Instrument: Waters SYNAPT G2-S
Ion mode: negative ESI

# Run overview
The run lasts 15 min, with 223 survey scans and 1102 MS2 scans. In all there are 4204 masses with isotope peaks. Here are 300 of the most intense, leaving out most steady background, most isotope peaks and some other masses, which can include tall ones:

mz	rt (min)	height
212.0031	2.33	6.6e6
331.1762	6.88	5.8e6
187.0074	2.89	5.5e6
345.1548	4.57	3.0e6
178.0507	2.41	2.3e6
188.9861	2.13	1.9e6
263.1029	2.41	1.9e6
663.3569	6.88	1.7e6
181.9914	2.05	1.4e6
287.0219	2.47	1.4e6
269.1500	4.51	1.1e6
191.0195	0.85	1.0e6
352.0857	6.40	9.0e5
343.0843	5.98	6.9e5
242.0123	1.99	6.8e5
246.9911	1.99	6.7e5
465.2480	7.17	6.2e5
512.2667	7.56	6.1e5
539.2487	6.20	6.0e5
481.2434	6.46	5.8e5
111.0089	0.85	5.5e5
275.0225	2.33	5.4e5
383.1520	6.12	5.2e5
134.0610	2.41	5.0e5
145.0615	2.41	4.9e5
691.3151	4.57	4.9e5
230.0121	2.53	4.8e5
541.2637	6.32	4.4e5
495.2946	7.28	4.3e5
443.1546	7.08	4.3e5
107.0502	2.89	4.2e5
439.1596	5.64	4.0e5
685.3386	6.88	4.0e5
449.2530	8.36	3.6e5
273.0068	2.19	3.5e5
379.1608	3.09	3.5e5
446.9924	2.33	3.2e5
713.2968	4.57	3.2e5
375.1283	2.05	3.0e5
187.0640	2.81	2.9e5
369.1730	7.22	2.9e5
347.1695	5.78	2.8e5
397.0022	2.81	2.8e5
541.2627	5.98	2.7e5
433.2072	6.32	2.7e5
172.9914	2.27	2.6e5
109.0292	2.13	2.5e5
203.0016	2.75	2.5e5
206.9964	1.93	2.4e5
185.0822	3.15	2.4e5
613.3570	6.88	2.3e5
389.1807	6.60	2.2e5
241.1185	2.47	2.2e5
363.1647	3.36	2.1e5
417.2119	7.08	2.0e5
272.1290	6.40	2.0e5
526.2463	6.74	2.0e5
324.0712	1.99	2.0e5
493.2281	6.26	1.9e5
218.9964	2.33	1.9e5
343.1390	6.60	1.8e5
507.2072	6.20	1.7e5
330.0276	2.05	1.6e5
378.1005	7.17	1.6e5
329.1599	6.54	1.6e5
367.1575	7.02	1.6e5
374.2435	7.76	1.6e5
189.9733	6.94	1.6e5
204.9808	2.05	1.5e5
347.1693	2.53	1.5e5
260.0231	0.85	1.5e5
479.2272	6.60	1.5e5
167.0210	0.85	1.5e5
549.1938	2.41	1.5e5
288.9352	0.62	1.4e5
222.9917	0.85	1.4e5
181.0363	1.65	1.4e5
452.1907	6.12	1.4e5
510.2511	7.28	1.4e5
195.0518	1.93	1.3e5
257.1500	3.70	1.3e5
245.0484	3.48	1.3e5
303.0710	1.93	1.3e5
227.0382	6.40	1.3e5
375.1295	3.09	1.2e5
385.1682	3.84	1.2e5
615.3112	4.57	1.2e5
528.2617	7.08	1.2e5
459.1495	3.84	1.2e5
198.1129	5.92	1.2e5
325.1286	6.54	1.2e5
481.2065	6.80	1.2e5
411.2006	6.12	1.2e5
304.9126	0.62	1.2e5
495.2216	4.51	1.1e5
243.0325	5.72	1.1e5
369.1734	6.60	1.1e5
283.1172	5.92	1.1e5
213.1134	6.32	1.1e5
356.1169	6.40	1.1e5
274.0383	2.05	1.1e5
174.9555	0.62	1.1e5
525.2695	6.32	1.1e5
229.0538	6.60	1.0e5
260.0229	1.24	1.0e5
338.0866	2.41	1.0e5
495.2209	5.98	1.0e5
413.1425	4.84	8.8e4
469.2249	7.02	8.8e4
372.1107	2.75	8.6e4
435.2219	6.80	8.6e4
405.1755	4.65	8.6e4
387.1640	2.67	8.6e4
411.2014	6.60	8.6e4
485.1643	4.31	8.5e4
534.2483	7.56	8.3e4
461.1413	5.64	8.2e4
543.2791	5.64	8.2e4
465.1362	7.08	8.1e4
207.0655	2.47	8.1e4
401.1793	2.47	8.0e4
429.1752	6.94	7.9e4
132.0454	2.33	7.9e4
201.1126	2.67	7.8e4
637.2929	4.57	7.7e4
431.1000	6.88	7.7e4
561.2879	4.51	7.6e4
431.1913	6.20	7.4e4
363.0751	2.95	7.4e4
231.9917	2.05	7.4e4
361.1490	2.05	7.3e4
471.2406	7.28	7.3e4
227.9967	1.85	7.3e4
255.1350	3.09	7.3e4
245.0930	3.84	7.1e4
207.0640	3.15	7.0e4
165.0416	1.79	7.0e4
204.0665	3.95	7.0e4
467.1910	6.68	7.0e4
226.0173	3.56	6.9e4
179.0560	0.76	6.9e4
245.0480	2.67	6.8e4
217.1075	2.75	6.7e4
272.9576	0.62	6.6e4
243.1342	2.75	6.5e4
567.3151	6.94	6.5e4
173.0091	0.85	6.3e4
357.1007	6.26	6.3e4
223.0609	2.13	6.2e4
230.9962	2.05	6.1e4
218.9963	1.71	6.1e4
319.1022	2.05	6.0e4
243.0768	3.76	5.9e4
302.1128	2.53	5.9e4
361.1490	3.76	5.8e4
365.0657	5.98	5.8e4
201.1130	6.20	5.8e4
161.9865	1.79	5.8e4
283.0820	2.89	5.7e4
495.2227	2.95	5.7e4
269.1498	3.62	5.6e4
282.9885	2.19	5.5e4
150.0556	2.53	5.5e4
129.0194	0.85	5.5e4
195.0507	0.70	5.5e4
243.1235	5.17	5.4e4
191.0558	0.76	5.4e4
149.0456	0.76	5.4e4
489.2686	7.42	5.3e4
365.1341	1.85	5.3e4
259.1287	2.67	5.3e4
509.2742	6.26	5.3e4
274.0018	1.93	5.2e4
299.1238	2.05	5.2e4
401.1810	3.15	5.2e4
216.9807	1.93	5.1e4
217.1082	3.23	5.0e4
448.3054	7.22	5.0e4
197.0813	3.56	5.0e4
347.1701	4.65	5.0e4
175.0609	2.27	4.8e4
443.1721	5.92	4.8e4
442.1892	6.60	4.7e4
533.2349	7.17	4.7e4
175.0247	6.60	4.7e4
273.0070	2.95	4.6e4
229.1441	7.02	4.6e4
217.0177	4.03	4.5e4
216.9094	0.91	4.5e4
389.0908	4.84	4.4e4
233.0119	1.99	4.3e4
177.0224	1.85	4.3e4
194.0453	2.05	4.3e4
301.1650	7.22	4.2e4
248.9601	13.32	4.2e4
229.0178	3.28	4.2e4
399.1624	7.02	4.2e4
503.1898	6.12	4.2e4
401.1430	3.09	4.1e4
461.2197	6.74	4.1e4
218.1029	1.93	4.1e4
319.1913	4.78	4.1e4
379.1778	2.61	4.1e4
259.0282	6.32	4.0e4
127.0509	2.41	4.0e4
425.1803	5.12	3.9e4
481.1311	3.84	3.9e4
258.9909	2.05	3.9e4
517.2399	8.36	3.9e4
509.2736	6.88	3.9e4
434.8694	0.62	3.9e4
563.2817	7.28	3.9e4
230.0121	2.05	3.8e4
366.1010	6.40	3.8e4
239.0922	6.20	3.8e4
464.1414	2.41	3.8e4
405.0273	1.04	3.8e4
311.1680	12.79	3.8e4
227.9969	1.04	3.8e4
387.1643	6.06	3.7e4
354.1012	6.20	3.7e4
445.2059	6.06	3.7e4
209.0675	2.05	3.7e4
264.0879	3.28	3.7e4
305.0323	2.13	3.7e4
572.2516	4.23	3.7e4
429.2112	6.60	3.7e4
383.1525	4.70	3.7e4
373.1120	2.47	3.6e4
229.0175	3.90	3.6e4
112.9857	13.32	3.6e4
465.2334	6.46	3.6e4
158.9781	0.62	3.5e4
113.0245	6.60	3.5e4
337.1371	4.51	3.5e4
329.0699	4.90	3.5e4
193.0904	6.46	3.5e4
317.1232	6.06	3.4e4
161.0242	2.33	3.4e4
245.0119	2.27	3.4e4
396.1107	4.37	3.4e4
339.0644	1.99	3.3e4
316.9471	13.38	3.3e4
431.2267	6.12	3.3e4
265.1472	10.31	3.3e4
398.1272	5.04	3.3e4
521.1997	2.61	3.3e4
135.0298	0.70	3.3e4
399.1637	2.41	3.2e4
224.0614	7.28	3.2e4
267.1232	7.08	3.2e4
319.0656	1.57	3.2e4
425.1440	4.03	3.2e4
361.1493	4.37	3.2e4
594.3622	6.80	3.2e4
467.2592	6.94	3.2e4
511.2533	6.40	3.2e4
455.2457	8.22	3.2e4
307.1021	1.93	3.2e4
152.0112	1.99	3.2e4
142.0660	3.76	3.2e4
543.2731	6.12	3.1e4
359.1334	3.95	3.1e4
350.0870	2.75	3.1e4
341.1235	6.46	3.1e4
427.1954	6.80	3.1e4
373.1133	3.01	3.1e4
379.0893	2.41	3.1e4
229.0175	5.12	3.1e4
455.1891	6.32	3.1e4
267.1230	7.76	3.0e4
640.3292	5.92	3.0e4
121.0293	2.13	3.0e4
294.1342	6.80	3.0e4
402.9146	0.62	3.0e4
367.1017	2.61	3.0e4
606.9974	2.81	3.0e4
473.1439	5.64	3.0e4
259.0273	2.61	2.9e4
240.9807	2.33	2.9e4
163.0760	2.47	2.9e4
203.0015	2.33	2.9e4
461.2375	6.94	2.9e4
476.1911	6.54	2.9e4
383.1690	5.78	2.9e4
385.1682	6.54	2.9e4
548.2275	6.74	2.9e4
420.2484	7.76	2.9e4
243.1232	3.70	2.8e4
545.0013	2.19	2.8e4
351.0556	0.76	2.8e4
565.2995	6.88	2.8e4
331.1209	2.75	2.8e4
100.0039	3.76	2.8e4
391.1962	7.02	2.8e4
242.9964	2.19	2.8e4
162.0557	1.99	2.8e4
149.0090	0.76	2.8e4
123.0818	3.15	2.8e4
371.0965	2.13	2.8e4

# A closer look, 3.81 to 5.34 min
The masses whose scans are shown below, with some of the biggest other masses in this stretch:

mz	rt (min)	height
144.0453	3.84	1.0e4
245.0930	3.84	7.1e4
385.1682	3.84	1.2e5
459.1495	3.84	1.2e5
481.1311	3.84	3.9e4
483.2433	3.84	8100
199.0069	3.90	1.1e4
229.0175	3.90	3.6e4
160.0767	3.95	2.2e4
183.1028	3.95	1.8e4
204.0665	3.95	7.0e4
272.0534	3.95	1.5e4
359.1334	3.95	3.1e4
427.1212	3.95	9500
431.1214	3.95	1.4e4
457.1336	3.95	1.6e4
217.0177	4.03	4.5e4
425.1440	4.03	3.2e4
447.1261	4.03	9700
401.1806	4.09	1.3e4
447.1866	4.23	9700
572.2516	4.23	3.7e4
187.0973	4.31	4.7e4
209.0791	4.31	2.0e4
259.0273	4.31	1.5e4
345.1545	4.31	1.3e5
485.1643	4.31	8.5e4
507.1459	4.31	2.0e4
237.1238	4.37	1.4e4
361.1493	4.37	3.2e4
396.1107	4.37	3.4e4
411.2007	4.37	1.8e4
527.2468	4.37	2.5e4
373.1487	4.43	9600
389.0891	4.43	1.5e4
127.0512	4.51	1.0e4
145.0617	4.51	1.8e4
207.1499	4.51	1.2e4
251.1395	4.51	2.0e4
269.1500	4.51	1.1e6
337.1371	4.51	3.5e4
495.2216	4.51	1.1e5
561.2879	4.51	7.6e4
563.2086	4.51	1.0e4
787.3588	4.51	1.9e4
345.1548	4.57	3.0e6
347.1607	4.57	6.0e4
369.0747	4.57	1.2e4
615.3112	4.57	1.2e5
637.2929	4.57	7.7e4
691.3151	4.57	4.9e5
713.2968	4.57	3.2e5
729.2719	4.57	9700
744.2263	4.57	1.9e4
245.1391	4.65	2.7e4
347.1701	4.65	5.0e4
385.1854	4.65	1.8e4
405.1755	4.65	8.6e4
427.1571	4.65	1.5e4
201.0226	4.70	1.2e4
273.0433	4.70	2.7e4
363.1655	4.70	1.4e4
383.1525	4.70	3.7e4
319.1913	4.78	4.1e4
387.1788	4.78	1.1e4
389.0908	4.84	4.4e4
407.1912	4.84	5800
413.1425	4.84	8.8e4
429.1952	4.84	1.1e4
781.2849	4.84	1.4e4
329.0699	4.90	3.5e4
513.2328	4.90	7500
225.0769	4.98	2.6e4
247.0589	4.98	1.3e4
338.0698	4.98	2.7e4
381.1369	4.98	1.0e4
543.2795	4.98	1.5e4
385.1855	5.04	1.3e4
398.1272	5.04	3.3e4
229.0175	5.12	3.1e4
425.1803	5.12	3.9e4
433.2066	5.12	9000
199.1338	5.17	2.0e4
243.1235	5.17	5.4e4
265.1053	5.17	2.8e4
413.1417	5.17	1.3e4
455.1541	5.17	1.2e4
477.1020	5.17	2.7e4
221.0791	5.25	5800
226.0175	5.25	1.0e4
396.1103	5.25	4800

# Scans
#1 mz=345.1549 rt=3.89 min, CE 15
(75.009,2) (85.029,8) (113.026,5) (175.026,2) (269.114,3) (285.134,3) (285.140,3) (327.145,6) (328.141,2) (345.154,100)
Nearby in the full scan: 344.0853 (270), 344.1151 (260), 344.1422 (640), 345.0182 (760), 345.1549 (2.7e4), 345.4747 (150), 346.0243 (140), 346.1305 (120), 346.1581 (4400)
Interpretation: Best ion formula, uncertain: C16H25O8-.

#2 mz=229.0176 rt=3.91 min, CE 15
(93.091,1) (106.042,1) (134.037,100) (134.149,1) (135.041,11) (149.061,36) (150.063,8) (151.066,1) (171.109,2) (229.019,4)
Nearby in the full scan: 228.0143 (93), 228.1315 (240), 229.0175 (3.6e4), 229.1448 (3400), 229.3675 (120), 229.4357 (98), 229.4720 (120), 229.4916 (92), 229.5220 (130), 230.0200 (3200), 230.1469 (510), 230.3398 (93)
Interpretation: Ion C9H9O5S-, likely [M-H]- of C9H10O5S; structure open.
Chance of each structure for C9H10O5S [M-H]-: 4-vinylguaiacol sulfate, C=Cc1ccc(OS(=O)(=O)O)c(OC)c1 0.46 | other 0.54
Annotated peaks: 229.019: C9H9O5S- precursor | 149.061: C9H9O2-

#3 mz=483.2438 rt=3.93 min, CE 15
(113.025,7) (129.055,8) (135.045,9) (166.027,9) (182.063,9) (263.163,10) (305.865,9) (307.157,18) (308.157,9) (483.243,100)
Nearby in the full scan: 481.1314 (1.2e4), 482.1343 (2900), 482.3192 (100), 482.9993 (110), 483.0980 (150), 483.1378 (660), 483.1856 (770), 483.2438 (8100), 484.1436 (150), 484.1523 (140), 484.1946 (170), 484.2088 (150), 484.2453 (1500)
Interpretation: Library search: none. No formula scored well.

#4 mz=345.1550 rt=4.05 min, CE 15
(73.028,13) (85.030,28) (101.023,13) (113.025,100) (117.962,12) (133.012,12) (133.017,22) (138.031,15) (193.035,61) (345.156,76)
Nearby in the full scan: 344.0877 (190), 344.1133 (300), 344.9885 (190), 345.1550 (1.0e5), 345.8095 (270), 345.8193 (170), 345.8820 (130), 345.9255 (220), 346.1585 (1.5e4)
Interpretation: Best ion formula, uncertain: C16H25O8-.
Chance of each structure for C16H26O8 [M-H]-: CC1=CCC(C(C)(O)COC2OC(C(=O)O)C(O)C(O)C2O)CC1 0.18 | other 0.82
Annotated peaks: 345.156: C16H25O8- precursor | 193.035: C6H9O7- | 113.025: C5H5O3- | 85.030: C4H5O2- | 73.028: C3H5O2-

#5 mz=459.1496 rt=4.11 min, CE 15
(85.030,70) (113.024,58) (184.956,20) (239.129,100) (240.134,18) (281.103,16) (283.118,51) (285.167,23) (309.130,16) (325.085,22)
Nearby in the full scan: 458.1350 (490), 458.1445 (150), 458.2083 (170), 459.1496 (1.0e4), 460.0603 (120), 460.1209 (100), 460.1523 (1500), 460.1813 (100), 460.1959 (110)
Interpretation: Best ion formula, uncertain: C20H27O12-.
Annotated peaks: 283.118: C14H19O6- | 281.103: C14H17O6- | 239.129: C13H19O4- | 113.024: C5H5O3- | 85.030: C4H5O2-

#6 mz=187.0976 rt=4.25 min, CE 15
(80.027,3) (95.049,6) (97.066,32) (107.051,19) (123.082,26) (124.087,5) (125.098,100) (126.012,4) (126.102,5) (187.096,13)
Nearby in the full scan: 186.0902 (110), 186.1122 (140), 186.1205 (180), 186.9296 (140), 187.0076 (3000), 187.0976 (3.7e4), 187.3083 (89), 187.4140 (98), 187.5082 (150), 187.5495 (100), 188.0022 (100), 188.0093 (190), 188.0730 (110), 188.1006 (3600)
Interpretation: Level 3: C9H16O4 | [M-H]- | Azelaic acid or isomer | O=C(O)CCCCCCCC(=O)O.
Annotated peaks: 187.096: C9H15O4- precursor | 125.098: C8H13O- | 123.082: C8H11O- | 97.066: C6H9O- | 95.049: C6H7O-

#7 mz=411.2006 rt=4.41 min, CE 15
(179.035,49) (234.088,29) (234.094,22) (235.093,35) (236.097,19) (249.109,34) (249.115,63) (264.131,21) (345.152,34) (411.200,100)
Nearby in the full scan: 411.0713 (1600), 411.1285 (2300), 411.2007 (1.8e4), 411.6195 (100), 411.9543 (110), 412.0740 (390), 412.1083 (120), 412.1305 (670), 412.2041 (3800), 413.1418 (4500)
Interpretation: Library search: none. No formula scored well.

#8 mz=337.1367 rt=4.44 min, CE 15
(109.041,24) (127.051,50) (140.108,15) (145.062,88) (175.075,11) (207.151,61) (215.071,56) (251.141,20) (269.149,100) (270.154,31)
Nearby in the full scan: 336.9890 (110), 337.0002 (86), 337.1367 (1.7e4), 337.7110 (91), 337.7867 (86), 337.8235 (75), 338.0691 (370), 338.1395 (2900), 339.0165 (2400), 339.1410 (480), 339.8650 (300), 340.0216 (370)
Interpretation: Ion C14H22N2NaO6-, likely [M-H+HCOONa]- of C13H22N2O4; structure open. Another ion of the same compound would help confirm this.
Annotated peaks: 251.141: C13H19N2O3- | 207.151: C12H19N2O- | 145.062: C5H9N2O3- | 140.108: C8H14NO- | 127.051: C5H7N2O2- | 109.041: C5H5N2O-

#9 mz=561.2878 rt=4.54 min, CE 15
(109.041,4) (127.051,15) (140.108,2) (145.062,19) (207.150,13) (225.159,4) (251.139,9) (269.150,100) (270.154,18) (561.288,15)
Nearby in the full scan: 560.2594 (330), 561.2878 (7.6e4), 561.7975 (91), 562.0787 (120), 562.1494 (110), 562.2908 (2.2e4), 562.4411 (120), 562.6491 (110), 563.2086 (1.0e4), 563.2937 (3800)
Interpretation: Comes out with scan 8, and together they fit one molecule, C13H22N2O4, as [M-H+HCOONa]- there and [2M+Na-2H]- here. Without that clue: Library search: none. Ranked ion formulas (unconfirmed): C22H45N2O14- 0.11.

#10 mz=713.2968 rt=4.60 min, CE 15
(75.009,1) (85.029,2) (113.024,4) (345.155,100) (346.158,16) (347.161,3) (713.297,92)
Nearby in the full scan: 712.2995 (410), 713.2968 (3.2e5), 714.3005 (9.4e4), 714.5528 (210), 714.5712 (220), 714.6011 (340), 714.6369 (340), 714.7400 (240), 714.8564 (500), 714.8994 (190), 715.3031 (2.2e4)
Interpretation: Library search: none. Ranked ion formulas (unconfirmed): C29H49N2O18- 0.44; C31H54O14PS- 0.15.

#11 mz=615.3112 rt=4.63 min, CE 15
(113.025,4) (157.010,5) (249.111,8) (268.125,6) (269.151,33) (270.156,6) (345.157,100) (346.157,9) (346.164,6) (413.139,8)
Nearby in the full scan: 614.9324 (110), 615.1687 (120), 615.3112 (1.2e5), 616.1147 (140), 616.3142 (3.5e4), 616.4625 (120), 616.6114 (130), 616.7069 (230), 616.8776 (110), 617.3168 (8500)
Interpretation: Composition C29H47N2O12-; not identified further. A better scan would help confirm this.
Annotated peaks: 413.139: C14H25N2O12- | 346.164: C19H24NO5- | 345.157: C16H25O8- | 269.151: C13H21N2O4- | 113.025: C5H5O3-

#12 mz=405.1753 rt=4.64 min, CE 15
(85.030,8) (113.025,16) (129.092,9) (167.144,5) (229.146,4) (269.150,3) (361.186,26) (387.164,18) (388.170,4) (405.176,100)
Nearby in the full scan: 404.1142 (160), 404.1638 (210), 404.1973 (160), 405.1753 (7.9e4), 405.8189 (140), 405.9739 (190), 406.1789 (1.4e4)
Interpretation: Best ion formula, uncertain: C18H29O10-.
Annotated peaks: 405.176: C18H29O10- precursor | 387.164: C18H27O9- | 361.186: C17H29O8- | 229.146: C12H21O4- | 167.144: C11H19O- | 129.092: C7H13O2- | 113.025: C5H5O3- | 85.030: C4H5O2-

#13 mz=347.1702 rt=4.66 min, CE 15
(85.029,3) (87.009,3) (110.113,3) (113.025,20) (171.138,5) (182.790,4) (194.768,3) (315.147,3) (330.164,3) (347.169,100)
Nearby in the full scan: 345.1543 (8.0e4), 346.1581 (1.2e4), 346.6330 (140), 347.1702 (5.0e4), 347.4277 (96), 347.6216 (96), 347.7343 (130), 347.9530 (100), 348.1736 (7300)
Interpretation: Best ion formula, uncertain: C16H27O8-.
Annotated peaks: 347.169: C16H27O8- precursor | 315.147: C15H23O7- | 171.138: C10H19O2- | 113.025: C5H5O3- | 87.009: C3H3O3- | 85.029: C4H5O2-

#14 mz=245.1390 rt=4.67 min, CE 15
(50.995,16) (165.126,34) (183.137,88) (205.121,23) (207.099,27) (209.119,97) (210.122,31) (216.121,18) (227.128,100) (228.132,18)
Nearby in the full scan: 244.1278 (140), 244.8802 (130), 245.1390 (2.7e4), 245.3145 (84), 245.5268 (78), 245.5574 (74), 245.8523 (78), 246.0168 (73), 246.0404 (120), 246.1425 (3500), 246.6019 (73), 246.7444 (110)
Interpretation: Ion C12H21O5-, likely [M-H]- of C12H22O5; structure open.

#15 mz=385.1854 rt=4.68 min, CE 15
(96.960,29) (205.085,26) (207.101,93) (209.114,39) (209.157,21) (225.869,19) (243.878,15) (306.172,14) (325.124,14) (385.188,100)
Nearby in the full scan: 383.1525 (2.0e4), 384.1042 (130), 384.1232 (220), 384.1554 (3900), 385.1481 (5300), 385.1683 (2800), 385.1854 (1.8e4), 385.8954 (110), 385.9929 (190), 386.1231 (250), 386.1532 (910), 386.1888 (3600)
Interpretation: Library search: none. No formula scored well.

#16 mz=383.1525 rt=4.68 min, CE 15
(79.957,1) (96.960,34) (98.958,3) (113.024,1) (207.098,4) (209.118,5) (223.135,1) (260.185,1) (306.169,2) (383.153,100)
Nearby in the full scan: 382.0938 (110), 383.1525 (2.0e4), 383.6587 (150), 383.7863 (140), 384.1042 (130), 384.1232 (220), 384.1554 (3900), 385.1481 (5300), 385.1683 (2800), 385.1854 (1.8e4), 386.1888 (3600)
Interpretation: Ion C19H27O6S-, likely [M-H]- of C19H28O6S; structure open.
Chance of each structure for C19H28O6S [M-H]-: 3beta-sulfooxy-16alpha-hydroxy-androst-5-en-17-one, CC12CCC3C(CC=C4CC(OS(=O)(=O)O)CCC43C)C1CC(O)C2=O 0.10 | CC12CCC3C(C(O)C=C4CC(OS(=O)(=O)O)CCC43C)C1CCC2=O 0.06 | 11-ketoetiocholanolone sulfate, CC12CC(=O)C3C(CCC4CC(OS(=O)(=O)O)CCC43C)C1CCC2=O 0.05 | 19-hydroxy-17-oxoandrost-5-en-3-yl sulfuric acid, CC12CCC3C(CC=C4CC(OS(=O)(=O)O)CCC43CO)C1CCC2=O 0.04 | CC12CCC3C(CC=C4CC(O)(OS(=O)(=O)O)CCC43C)C1CCC2=O 0.04 | other 0.71
Annotated peaks: 383.153: C19H27O6S- precursor | 209.118: C12H17O3- | 96.960: HO4S-

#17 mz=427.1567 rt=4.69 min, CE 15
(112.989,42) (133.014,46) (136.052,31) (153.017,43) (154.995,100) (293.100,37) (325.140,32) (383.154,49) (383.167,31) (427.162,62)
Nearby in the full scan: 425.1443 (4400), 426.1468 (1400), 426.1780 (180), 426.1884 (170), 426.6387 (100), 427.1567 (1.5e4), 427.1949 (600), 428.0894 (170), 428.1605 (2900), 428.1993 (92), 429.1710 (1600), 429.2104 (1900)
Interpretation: Comes out with scan 12, and the two masses fit one molecule, C16H26O8, as [M+CH3COO]- there and [M-H+CH3COONa]- here. The ion is then C18H28NaO10-.
Annotated peaks: 427.162: C18H28NaO10- precursor | 383.167: C17H28NaO8- | 293.100: C13H18NaO6- | 154.995: C4H4NaO5- | 153.017: C5H6NaO4- | 133.014: C4H5O5- | 112.989: C4HO4-

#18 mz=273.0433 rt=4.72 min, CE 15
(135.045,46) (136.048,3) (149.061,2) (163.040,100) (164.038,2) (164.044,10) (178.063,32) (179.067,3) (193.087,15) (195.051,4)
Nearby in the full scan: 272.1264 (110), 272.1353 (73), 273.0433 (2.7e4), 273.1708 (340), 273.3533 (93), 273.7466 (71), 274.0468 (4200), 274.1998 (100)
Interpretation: Ion C11H13O6S-, likely [M-H]- of C11H14O6S; structure open.
Annotated peaks: 193.087: C11H13O3- | 163.040: C9H7O3- | 135.045: C8H7O2-

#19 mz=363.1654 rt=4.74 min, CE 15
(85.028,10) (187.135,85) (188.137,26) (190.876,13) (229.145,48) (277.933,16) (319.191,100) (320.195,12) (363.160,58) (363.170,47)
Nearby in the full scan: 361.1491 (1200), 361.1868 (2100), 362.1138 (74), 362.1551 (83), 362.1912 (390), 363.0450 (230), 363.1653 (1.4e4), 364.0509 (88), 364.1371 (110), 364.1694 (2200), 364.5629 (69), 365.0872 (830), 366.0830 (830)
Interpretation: Best ion formula, uncertain: C16H27O9-. Another ion of the same compound would help confirm this.

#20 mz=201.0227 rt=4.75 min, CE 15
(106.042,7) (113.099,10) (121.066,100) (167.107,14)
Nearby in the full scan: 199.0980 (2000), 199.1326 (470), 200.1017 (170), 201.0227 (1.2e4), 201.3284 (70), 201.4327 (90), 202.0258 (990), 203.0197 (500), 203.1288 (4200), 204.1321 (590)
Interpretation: Ion C8H9O4S-, likely [M-H]- of C8H10O4S; structure open.
Chance of each structure for C8H10O4S [M-H]-: 4-ethylphenyl hydrogen sulfate, CCc1ccc(OS(=O)(=O)O)cc1 0.09 | 3-ethylphenyl sulfate, CCc1cccc(OS(=O)(=O)O)c1 0.08 | other 0.83
Annotated peaks: 121.066: C8H9O-

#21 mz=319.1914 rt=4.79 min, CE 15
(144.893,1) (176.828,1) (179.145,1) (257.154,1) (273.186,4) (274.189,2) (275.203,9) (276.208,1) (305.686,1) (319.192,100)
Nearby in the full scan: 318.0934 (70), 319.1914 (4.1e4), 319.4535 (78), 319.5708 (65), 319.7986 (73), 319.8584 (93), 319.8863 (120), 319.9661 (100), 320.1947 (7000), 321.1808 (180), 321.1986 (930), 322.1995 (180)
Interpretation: Composition C19H27O4-; not identified further.
Annotated peaks: 319.192: C19H27O4- precursor | 275.203: C18H27O2- | 273.186: C18H25O2- | 257.154: C17H21O2- | 179.145: C12H19O-

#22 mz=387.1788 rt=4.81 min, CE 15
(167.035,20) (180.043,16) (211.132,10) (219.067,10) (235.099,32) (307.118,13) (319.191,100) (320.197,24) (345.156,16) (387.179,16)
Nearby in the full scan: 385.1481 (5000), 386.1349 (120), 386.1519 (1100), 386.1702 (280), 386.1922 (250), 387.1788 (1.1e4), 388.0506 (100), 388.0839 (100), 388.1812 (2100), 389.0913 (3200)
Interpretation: Best ion formula, uncertain: C20H28NaO6-. Another ion of the same compound would help confirm this.
Annotated peaks: 387.179: C20H28NaO6- precursor | 235.099: C13H15O4- | 219.067: C12H11O4- | 167.035: C8H7O4-

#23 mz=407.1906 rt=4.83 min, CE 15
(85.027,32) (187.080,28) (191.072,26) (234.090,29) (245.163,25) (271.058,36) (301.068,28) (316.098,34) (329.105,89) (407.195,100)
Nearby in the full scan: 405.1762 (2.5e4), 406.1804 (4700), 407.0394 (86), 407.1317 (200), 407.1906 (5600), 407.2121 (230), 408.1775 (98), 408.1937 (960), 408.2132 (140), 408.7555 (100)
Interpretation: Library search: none. No formula scored well.

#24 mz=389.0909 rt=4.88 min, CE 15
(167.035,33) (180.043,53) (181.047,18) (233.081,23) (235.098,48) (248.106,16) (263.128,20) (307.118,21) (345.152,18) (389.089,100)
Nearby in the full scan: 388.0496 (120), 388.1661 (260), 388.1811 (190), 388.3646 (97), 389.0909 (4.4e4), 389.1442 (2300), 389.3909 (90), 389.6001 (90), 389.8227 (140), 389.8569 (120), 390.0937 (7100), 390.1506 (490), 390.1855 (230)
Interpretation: Ion C16H21O9S-, likely [M-H]- of C16H22O9S; structure open.
Chance of each structure for C16H22O9S [M-H]-: COc1c(O)c(C)c(CC=C(C)CCC(=O)O)c(OS(=O)(=O)O)c1OC 0.10 | other 0.90
Annotated peaks: 389.089: C16H21O9S- precursor | 307.118: C16H19O6- | 263.128: C15H19O4- | 235.098: C13H15O4- | 233.081: C13H13O4- | 167.035: C8H7O4-

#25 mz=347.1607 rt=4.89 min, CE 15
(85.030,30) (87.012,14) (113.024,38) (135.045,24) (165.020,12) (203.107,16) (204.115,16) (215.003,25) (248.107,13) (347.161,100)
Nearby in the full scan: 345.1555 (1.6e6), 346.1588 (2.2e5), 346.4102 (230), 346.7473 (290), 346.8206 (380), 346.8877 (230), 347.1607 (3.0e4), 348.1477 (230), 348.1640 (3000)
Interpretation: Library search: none. No formula scored well.

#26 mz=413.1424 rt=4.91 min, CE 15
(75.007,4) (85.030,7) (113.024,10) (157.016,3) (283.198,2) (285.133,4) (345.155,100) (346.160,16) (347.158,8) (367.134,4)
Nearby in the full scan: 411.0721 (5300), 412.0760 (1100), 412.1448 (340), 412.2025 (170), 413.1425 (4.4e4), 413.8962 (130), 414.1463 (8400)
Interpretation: Best ion formula, uncertain: C17H26NaO10-. Another ion of the same compound would help confirm this.
Annotated peaks: 113.024: C5H5O3- | 85.030: C4H5O2-

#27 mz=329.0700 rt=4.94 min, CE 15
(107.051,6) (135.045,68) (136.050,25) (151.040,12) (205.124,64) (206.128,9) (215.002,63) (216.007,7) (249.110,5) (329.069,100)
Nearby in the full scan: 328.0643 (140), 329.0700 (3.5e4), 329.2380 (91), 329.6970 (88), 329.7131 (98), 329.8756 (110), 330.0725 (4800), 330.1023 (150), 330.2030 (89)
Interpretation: Ion C14H17O7S-, likely [M-H]- of C14H18O7S; structure open.
Chance of each structure for C14H18O7S [M-H]-: delta-CEHC sulfate, Cc1cc(OS(=O)(=O)O)cc2c1OC(C)(CCC(=O)O)CC2 0.47 | other 0.53
Annotated peaks: 329.069: C14H17O7S- precursor | 215.002: C8H7O5S- | 205.124: C13H17O2- | 151.040: C8H7O3- | 135.045: C8H7O2- | 107.051: C7H7O-

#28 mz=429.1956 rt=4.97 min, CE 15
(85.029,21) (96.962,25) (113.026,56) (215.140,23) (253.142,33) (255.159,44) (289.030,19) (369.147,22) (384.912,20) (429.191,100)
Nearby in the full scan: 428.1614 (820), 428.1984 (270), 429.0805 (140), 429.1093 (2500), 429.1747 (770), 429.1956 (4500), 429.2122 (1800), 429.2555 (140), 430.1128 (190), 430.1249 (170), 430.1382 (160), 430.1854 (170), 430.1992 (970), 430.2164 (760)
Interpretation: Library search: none. No formula scored well. The spectrum may be mixed.

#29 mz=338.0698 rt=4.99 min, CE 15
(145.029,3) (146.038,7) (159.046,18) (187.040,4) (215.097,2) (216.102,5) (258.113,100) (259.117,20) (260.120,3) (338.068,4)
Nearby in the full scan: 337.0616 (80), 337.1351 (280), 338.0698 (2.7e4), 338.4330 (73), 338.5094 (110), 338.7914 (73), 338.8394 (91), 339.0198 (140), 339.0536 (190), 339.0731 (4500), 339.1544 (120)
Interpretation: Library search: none. Ranked ion formulas (unconfirmed): C15H16NO6S- 0.61. Top candidate: [M-H]- of C15H17NO6S. If C15H16NO6S-: fragment formulas: 258.113 C15H16NO3-, 216.102 C13H14NO2-, 187.040 C11H7O3-, 159.046 C10H7O2-. Neutral losses: SO3 to 258.113.

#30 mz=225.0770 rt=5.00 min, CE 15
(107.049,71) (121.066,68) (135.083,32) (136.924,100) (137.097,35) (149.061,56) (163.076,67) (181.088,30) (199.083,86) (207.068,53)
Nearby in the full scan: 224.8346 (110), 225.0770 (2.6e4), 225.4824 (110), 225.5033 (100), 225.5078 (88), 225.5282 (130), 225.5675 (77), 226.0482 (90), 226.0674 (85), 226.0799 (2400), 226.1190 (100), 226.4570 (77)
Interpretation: Best ion formula, uncertain: C11H13O5-.
Chance of each structure for C11H14O5 [M-H]-: 2-(2-carboxyethyl)-5-ethyl-4-methylfuran-3-carboxylic acid, CCc1oc(CCC(=O)O)c(C(=O)O)c1C 0.14 | massarigenin B, C=C1OC(=O)C2(C(C)CCC(=O)C2O)C1O 0.10 | 3,4-dimethyl-5-carboxymethyl-2-furanpropanoic acid, Cc1c(CCC(=O)O)oc(CC(=O)O)c1C 0.08 | other 0.68
Annotated peaks: 207.068: C11H11O4- | 181.088: C10H13O3- | 163.076: C10H11O2- | 149.061: C9H9O2- | 137.097: C9H13O- | 135.083: C9H11O- | 121.066: C8H9O- | 107.049: C7H7O-

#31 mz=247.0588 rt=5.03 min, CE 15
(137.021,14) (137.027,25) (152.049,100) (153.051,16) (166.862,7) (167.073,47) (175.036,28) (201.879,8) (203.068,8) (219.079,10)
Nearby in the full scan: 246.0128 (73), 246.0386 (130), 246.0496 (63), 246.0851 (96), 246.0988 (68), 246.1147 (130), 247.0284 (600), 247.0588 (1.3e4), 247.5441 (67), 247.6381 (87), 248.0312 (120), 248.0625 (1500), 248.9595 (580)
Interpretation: Best ion formula, uncertain: C11H12NaO5-. Another ion of the same compound would help confirm this.
Annotated peaks: 203.068: C10H12NaO3- | 167.073: C9H11O3- | 137.021: C5H6NaO3-

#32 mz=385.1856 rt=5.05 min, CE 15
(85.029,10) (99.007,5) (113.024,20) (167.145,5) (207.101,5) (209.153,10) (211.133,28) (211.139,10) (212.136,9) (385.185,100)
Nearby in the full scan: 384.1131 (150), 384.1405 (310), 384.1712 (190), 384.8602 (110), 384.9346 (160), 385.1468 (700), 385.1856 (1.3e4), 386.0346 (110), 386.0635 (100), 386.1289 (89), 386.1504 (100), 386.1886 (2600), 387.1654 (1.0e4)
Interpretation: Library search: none. No formula scored well. Neutral losses: C6H8O6 to 209.153.

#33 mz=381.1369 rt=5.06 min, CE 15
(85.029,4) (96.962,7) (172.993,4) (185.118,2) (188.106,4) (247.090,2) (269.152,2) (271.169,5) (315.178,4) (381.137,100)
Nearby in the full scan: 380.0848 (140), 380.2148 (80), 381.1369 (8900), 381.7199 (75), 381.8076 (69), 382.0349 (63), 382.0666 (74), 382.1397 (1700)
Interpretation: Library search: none. No formula scored well.

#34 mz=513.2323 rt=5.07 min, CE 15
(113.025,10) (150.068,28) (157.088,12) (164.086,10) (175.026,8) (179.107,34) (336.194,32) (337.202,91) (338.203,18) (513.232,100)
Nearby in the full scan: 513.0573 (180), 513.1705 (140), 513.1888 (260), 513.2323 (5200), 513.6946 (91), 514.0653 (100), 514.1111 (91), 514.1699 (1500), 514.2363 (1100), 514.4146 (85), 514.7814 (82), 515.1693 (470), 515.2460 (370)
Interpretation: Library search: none. No formula scored well. Neutral losses: C6H8O6 to 337.202.

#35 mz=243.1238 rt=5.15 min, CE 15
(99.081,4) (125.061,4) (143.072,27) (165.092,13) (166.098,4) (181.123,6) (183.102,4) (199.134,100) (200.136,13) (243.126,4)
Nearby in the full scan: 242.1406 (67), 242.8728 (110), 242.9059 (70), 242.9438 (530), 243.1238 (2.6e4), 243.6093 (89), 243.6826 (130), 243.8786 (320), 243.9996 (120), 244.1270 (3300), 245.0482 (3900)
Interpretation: Ion C12H19O5-, likely [M-H]- of C12H20O5; structure open.
Chance of each structure for C12H20O5 [M-H]-: 6-[5-(carboxymethyl)oxolan-2-yl]hexanoic acid, O=C(O)CCCCCC1CCC(CC(=O)O)O1 0.30 | other 0.70
Annotated peaks: 243.126: C12H19O5- precursor | 199.134: C11H19O3- | 183.102: C10H15O3- | 181.123: C11H17O2- | 165.092: C10H13O2- | 143.072: C7H11O3- | 99.081: C6H11O-

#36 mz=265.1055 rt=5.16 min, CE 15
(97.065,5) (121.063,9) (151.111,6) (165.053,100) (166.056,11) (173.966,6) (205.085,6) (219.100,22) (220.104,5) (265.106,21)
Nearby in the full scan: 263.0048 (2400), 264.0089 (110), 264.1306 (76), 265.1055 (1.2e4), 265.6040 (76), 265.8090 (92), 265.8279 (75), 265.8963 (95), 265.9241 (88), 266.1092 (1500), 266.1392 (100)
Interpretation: Elutes with scan 35, and the two masses fit one molecule, C12H20O5, as [M-H]- there and [M+Na-2H]- here. So this ion is probably C12H18NaO5-.
Annotated peaks: 265.106: C12H18NaO5- precursor | 219.100: C11H16NaO3- | 205.085: C10H14NaO3- | 165.053: C7H10NaO3- | 151.111: C8H16NaO- | 121.063: C6H10NaO-

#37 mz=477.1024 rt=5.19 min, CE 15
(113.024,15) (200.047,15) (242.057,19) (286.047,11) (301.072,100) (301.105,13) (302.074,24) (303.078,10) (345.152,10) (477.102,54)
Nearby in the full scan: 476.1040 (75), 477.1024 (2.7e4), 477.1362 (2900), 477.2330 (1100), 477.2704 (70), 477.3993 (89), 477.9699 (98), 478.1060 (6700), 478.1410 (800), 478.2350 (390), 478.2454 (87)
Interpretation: Ion C22H21O12-, likely [M-H]- of C22H22O12; structure open.
Chance of each structure for C22H22O12 [M-H]-: Hesperetin 7-O-glucuronide, COc1ccc(C2CC(=O)c3c(O)cc(OC4OC(C(=O)O)C(O)C(O)C4O)cc3O2)cc1O 0.10 | other 0.90
Annotated peaks: 477.102: C22H21O12- precursor | 301.072: C16H13O6- | 113.024: C5H5O3-

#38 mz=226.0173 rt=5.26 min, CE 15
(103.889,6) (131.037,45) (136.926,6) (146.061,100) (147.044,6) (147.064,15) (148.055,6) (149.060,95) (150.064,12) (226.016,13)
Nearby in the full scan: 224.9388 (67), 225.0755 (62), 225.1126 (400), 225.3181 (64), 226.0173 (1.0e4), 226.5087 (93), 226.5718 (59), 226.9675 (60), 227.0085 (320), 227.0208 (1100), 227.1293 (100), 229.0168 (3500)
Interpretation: Ion C9H8NO4S-, likely [M-H]- of C9H9NO4S; structure open.
Chance of each structure for C9H9NO4S [M-H]-: Cn1ccc2cc(OS(=O)(=O)O)ccc21 (in silico) 0.08 | Cn1cc(OS(=O)(=O)O)c2ccccc21 (in silico) 0.04 | other 0.88
Annotated peaks: 226.016: C9H8NO4S- precursor | 147.044: C9H7O2- | 146.061: C9H8NO-

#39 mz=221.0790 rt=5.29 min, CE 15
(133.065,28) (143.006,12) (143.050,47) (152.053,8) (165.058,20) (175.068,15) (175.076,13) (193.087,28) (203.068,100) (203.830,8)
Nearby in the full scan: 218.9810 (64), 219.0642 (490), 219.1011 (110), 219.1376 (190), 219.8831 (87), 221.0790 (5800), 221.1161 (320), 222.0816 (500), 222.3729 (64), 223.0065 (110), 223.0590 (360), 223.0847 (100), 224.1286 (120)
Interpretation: Composition C10H14NaO4-; not identified further. Another ion of the same compound would help confirm this.
Annotated peaks: 203.068: C10H12NaO3- | 175.076: C9H12NaO2- | 143.050: C10H7O-

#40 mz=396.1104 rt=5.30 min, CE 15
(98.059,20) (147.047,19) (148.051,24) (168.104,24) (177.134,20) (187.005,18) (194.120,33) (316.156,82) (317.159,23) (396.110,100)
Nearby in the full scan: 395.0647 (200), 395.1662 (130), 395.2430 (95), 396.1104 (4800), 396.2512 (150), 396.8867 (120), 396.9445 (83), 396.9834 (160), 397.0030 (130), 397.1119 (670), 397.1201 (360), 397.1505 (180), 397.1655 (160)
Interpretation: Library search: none. No formula scored well. Neutral losses: SO3 to 316.156.

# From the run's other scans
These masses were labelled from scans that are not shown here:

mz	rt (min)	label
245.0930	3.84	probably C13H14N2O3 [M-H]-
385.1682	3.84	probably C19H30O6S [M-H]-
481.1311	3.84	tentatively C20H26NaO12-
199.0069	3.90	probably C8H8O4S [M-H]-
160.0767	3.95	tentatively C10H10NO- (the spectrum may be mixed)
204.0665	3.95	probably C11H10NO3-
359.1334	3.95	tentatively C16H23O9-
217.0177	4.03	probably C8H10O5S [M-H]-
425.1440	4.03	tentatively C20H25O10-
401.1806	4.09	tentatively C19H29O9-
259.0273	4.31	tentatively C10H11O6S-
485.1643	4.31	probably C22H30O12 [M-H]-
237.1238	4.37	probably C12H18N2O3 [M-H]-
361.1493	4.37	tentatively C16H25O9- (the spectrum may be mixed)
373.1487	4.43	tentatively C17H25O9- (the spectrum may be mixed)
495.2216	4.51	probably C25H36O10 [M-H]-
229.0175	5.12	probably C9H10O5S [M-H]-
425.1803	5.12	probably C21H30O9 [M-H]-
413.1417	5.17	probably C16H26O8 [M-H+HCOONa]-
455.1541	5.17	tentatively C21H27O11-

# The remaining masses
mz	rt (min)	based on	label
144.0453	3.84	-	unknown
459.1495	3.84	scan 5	tentatively C20H27O12-
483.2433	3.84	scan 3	unknown
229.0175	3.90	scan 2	probably C9H10O5S [M-H]-
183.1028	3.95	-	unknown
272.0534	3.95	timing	probably [M-H+HCOONa]- of the molecule that gives 204.0665 (C11H11NO3)
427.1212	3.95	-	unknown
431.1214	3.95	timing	probably [2M+Na-2H]- of the molecule that gives 204.0665 (C11H11NO3)
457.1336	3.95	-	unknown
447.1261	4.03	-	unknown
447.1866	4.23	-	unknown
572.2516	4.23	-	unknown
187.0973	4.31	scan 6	tentatively Azelaic acid or an isomer, C9H16O4 [M-H]-
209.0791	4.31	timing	probably [M+Na-2H]- of the molecule that gives 187.0973 (tentatively Azelaic acid or an isomer)
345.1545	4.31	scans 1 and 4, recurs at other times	tentatively C16H25O8- (perhaps background, or a peak's tail)
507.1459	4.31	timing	probably [M+Na-2H]- of the molecule that gives 485.1643 (C22H30O12)
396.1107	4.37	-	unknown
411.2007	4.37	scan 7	unknown
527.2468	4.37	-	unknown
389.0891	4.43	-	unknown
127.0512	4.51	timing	probably an in-source fragment of the molecule that gives 337.1371 (C13H22N2O4)
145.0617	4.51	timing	probably an in-source fragment of the molecule that gives 337.1371 (C13H22N2O4)
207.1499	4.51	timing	probably an in-source fragment of the molecule that gives 337.1371 (C13H22N2O4)
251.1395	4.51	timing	probably [M-H-H2O]- of the molecule that gives 337.1371 (C13H22N2O4)
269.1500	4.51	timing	probably [M-H]- of the molecule that gives 337.1371 (C13H22N2O4)
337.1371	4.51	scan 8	probably C13H22N2O4 [M-H+HCOONa]-
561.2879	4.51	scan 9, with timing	probably [2M+Na-2H]- of the molecule that gives 337.1371 (C13H22N2O4)
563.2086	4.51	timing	probably [M-H+HCOONa]- of the molecule that gives 495.2216 (C25H36O10)
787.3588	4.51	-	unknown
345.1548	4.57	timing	probably [M-H]- of the molecule that gives 405.1755 (tentatively C16H26O8)
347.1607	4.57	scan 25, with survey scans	probably an isotope peak of 345.1548
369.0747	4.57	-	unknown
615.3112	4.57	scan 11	probably C29H47N2O12-
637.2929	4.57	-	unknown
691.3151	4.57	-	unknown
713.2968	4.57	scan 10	unknown
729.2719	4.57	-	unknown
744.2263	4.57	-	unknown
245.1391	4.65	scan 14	probably C12H22O5 [M-H]-
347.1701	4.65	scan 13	tentatively C16H27O8-
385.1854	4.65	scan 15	unknown
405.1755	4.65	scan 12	tentatively C18H29O10-, which with 345.1548 and 427.1571 fits [M+CH3COO]- of C16H26O8
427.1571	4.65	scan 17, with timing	probably [M-H+CH3COONa]- of the molecule that gives 405.1755 (tentatively C16H26O8)
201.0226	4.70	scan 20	probably C8H10O4S [M-H]-
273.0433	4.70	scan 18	probably C11H14O6S [M-H]-
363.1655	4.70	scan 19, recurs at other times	tentatively C16H27O9- (perhaps background, or a peak's tail)
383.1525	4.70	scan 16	probably C19H28O6S [M-H]-
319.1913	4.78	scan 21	C19H27O4-
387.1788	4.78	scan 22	tentatively C20H28NaO6-
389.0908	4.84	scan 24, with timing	probably [M+CH3COO]- of the molecule that gives 329.0699 (C14H18O7S)
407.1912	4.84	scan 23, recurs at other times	unknown (perhaps background, or a peak's tail)
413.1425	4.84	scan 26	tentatively C17H26NaO10-
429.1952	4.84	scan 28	unknown
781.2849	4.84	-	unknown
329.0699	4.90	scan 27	probably C14H18O7S [M-H]-
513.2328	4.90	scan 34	unknown
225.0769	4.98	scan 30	tentatively C11H13O5-
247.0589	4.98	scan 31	tentatively C11H12NaO5-
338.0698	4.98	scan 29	unknown
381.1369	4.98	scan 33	unknown
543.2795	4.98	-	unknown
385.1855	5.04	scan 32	unknown
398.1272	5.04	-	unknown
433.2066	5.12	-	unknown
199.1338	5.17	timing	probably an in-source fragment of the molecule that gives 243.1235 (C12H20O5)
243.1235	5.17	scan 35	probably C12H20O5 [M-H]-
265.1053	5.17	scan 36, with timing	probably [M+Na-2H]- of the molecule that gives 243.1235 (C12H20O5)
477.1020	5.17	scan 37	probably C22H22O12 [M-H]-
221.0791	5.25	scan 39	probably C10H14NaO4-
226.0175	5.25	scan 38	probably C9H9NO4S [M-H]-
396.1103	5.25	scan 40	unknown

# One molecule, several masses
- At 3.95 min, 3 masses probably come from one molecule, C11H11NO3: 204.0665 [M-H]-, 272.0534 [M-H+HCOONa]- and 431.1214 [2M+Na-2H]-.
- At 4.31 min, 2 masses probably come from one molecule, tentatively Azelaic acid or an isomer (C9H16O4): 187.0973 [M-H]- and 209.0791 [M+Na-2H]-.
- At 4.31 min, 2 masses probably come from one molecule, C22H30O12: 485.1643 [M-H]- and 507.1459 [M+Na-2H]-.
- At 4.51 min, 7 masses probably come from one molecule, C13H22N2O4: 337.1371 [M-H+HCOONa]-, 269.1500 [M-H]-, 251.1395 [M-H-H2O]-, 561.2879 [2M+Na-2H]-, 127.0512 fragment, 145.0617 fragment and 207.1499 fragment.
- At 4.51 min, 2 masses probably come from one molecule, C25H36O10: 495.2216 [M-H]- and 563.2086 [M-H+HCOONa]-.
- At 4.65 min, 3 masses probably come from one molecule, C16H26O8: 405.1755 [M+CH3COO]-, 345.1548 [M-H]- and 427.1571 [M-H+CH3COONa]-.
- At 4.90 min, 2 masses probably come from one molecule, C14H18O7S: 329.0699 [M-H]- and 389.0908 [M+CH3COO]-.
- At 5.17 min, 3 masses probably come from one molecule, C12H20O5: 243.1235 [M-H]-, 265.1053 [M+Na-2H]- and 199.1338 fragment.